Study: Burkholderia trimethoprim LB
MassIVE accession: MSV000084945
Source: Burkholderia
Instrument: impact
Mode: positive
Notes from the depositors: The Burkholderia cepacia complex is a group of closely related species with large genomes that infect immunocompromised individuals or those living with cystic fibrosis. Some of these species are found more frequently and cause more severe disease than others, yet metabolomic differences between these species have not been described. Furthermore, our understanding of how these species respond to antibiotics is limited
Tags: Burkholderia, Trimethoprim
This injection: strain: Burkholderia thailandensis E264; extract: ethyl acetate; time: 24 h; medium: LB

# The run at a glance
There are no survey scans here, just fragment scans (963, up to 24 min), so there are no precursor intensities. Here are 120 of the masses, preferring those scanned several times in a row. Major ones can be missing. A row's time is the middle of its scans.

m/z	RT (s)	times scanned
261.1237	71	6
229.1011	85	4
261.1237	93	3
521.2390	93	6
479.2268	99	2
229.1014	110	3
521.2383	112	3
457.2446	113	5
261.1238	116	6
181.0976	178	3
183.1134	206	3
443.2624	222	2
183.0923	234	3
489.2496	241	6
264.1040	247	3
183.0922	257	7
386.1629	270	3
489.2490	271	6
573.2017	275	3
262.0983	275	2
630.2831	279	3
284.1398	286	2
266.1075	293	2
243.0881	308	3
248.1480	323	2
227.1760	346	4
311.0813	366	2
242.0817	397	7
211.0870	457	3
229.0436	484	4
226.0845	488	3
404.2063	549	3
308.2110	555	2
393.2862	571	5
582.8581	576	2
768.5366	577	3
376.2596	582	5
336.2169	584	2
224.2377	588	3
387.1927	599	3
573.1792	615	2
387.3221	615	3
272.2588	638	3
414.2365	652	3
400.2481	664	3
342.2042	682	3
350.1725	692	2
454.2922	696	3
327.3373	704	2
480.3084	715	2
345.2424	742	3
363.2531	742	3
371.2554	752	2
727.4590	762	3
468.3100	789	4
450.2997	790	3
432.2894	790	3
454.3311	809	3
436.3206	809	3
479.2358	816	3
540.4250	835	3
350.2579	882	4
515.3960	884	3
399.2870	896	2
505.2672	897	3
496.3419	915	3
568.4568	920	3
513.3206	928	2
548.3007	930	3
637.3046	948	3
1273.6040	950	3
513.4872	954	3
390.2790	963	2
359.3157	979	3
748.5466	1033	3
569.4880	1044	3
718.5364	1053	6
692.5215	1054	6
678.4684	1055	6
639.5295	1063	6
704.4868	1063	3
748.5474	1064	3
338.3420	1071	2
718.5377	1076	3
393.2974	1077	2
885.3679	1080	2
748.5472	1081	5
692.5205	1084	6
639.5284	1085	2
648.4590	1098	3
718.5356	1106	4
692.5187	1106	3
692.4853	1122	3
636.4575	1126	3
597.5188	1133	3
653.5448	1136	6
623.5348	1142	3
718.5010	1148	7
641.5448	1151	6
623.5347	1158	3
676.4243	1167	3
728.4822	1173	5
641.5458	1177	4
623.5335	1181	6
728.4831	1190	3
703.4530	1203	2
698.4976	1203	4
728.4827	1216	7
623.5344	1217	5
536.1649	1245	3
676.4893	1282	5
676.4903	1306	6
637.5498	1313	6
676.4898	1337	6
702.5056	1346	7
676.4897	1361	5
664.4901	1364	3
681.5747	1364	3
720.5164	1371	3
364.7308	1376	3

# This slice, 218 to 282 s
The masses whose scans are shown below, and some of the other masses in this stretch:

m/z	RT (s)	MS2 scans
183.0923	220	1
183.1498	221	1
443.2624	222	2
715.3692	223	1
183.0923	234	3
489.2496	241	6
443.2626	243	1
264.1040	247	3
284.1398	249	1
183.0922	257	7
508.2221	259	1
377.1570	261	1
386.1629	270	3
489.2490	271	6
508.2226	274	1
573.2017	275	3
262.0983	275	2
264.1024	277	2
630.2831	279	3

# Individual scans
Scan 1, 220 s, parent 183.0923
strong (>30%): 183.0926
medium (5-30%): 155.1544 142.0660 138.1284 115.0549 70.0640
[M+H]+ of C12H10N2; best candidate, uncertain: Harman, Cc1nccc2c1[nH]c1ccccc12.

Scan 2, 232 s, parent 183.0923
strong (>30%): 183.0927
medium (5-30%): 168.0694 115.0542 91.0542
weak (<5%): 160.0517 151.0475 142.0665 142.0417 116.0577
[M+H]+ of C12H10N2, probably Harman, Cc1nccc2c1[nH]c1ccccc12.
Chance of each structure for C12H10N2 [M+H]+: Harman, Cc1nccc2c1[nH]c1ccccc12: 0.88; other: 0.12
Peak assignments: 183.0927: precursor; 168.0694: C11H8N2+•; 115.0542: C9H7+; 91.0542: C7H7+

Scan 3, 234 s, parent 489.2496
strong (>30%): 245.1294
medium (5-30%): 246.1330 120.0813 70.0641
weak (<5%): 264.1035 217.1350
Composition C28H33N4O4+; not identified further.
Peak assignments: 245.1294: C14H17N2O2+; 120.0813: C8H10N+; 70.0641: C4H8N+

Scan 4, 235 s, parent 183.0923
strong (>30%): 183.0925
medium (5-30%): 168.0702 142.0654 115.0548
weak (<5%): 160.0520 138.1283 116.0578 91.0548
[M+H]+ of C12H10N2, probably Harman, Cc1nccc2c1[nH]c1ccccc12.
Chance of each structure for C12H10N2 [M+H]+: Harman, Cc1nccc2c1[nH]c1ccccc12: 0.90; other: 0.10
Peak assignments: 183.0925: precursor; 142.0654: C10H8N+; 115.0548: C9H7+; 91.0548: C7H7+

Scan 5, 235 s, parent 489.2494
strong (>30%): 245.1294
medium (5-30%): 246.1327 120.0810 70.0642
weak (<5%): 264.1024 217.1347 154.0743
Composition C28H33N4O4+; not identified further. Likely class: Carboxylic acids and derivatives.
Peak assignments: 245.1294: C14H17N2O2+; 217.1347: C13H17N2O+; 120.0810: C8H10N+; 70.0642: C4H8N+

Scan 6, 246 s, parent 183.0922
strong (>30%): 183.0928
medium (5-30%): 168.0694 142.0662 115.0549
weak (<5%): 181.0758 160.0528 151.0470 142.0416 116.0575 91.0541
Composition C12H11N2+; not identified further. Likely class: Harmala alkaloids.
Peak assignments: 183.0928: precursor; 168.0694: C11H8N2+•; 142.0662: C10H8N+; 115.0549: C9H7+; 91.0541: C7H7+

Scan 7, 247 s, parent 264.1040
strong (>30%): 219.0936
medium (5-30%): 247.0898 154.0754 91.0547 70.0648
Small ions: 91.0547 C7H7+, 70.0648 C4H8N+. Possible markers: 91.0547 (benzyl or tropylium), 70.0648 (proline immonium). Formula: undetermined. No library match.

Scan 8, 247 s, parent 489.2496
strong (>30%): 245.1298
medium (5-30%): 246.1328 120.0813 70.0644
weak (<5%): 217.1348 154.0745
Composition C28H33N4O4+; not identified further.
Peak assignments: 245.1298: C14H17N2O2+; 120.0813: C8H10N+; 70.0644: C4H8N+

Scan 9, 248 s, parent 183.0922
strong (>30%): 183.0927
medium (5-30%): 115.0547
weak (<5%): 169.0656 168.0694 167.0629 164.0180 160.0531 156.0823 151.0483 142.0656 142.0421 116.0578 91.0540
Harman, Cc1nccc2c1[nH]c1ccccc12; C12H10N2, [M+H]+. No standard was run.
Chance of each structure for C12H10N2 [M+H]+: Harman, Cc1nccc2c1[nH]c1ccccc12: 0.90; other: 0.10
Peak assignments: 183.0927: precursor; 168.0694: C11H8N2+•; 142.0656: C10H8N+; 115.0547: C9H7+; 91.0540: C7H7+

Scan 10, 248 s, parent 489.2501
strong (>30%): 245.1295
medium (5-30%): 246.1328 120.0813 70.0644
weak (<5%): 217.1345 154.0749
Composition C28H33N4O4+; not identified further. Likely class: Carboxylic acids and derivatives.
Peak assignments: 245.1295: C14H17N2O2+; 217.1345: C13H17N2O+; 120.0813: C8H10N+; 70.0644: C4H8N+

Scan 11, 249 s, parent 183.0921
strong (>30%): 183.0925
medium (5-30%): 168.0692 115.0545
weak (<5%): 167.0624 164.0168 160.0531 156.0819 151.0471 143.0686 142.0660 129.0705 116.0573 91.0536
Harman, Cc1nccc2c1[nH]c1ccccc12; C12H10N2, [M+H]+. No standard was run. Likely class: Harmala alkaloids.
Chance of each structure for C12H10N2 [M+H]+: Harman, Cc1nccc2c1[nH]c1ccccc12: 0.92; other: 0.08
Peak assignments: 183.0925: precursor; 168.0692: C11H8N2+•; 156.0819: C11H10N+; 142.0660: C10H8N+; 129.0705: C10H9+; 115.0545: C9H7+

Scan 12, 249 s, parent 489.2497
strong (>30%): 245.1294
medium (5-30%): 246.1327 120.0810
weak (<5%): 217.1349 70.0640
Composition C28H33N4O4+; not identified further.
Peak assignments: 245.1294: C14H17N2O2+; 217.1349: C13H17N2O+; 120.0810: C8H10N+; 70.0640: C4H8N+

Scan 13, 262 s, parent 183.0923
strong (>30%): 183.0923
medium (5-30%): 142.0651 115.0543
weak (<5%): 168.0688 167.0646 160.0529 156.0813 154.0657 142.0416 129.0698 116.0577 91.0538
Harman, Cc1nccc2c1[nH]c1ccccc12; C12H10N2, [M+H]+. No standard was run.
Chance of each structure for C12H10N2 [M+H]+: Harman, Cc1nccc2c1[nH]c1ccccc12: 0.92; other: 0.08
Peak assignments: 183.0923: precursor; 168.0688: C11H8N2+•; 156.0813: C11H10N+; 142.0651: C10H8N+; 129.0698: C10H9+; 115.0543: C9H7+; 91.0538: C7H7+

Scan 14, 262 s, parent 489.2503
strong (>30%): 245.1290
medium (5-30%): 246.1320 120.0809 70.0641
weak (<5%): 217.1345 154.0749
Composition C28H33N4O4+; not identified further. Likely class: Carboxylic acids and derivatives.
Peak assignments: 245.1290: C14H17N2O2+; 120.0809: C8H10N+; 70.0641: C4H8N+

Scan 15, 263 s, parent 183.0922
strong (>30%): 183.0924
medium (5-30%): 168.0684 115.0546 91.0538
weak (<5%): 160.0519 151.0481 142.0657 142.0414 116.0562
[M+H]+ of C12H10N2, probably Harman, Cc1nccc2c1[nH]c1ccccc12.
Chance of each structure for C12H10N2 [M+H]+: Harman, Cc1nccc2c1[nH]c1ccccc12: 0.88; other: 0.12
Peak assignments: 183.0924: precursor; 168.0684: C11H8N2+•; 142.0657: C10H8N+; 115.0546: C9H7+; 91.0538: C7H7+

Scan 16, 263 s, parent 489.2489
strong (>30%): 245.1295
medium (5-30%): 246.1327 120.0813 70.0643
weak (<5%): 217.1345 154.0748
Composition C28H33N4O4+; not identified further.
Peak assignments: 245.1295: C14H17N2O2+; 217.1345: C13H17N2O+; 120.0813: C8H10N+; 70.0643: C4H8N+

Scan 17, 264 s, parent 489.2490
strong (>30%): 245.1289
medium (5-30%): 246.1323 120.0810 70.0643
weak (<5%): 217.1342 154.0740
Composition C28H33N4O4+; not identified further. Likely class: Carboxylic acids and derivatives.
Peak assignments: 245.1289: C14H17N2O2+; 217.1342: C13H17N2O+; 120.0810: C8H10N+; 70.0643: C4H8N+

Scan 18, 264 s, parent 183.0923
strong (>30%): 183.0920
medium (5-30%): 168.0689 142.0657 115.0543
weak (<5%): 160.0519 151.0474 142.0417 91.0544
Composition C12H11N2+; not identified further.
Peak assignments: 183.0920: precursor; 168.0689: C11H8N2+•; 142.0657: C10H8N+; 115.0543: C9H7+; 91.0544: C7H7+

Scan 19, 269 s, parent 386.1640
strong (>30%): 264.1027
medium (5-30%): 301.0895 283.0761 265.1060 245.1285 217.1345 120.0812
Small ions: 120.0812 C8H10N+. Formula: undetermined. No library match.

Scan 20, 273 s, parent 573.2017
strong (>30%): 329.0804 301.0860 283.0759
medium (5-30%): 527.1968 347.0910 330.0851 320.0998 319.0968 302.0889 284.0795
Tentative formulas, best first: C35H29N2O6+, score 0.12. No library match.

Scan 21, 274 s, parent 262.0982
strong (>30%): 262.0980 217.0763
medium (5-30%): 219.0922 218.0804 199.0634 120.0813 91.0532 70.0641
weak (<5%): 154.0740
C16H12N3O+; most likely C16H11N3O as [M+H]+. No structure assigned.
Chance of each structure for C16H11N3O [M+H]+: 10H-indolo[3,2-b]quinoline-11-carboxamide, NC(=O)c1c2ccccc2nc2c1[nH]c1ccccc12: 0.49; 5-cyanobenzo[b][1]benzazepine-11-carboxamide, N#CC1=Cc2ccccc2N(C(N)=O)c2ccccc21: 0.03; other: 0.48
Peak assignments: 262.0980: precursor; 219.0922: C15H11N2+; 217.0763: C15H9N2+; 91.0532: C7H7+

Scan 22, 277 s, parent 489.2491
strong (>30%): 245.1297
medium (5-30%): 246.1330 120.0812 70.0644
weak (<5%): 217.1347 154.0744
Composition C28H33N4O4+; not identified further.
Peak assignments: 245.1297: C14H17N2O2+; 120.0812: C8H10N+; 70.0644: C4H8N+

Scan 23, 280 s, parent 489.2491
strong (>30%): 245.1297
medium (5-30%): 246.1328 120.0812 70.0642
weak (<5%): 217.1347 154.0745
Composition C28H33N4O4+; not identified further.
Peak assignments: 245.1297: C14H17N2O2+; 217.1347: C13H17N2O+; 120.0812: C8H10N+; 70.0642: C4H8N+

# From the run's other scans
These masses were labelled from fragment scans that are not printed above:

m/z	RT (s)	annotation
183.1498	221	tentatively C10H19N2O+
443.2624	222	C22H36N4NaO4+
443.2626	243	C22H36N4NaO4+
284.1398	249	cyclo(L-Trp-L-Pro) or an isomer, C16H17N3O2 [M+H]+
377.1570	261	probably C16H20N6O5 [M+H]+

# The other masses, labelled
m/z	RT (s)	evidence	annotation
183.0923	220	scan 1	tentatively Harman, C12H10N2 [M+H]+
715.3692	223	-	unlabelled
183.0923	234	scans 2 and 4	likely Harman, C12H10N2 [M+H]+
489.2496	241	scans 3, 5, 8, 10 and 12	C28H33N4O4+
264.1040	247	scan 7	unlabelled
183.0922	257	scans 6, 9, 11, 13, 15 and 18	Harman, C12H10N2 [M+H]+
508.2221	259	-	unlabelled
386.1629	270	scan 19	unlabelled
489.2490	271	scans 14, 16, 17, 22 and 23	C28H33N4O4+
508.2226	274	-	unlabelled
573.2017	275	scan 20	unlabelled
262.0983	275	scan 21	probably C16H11N3O [M+H]+
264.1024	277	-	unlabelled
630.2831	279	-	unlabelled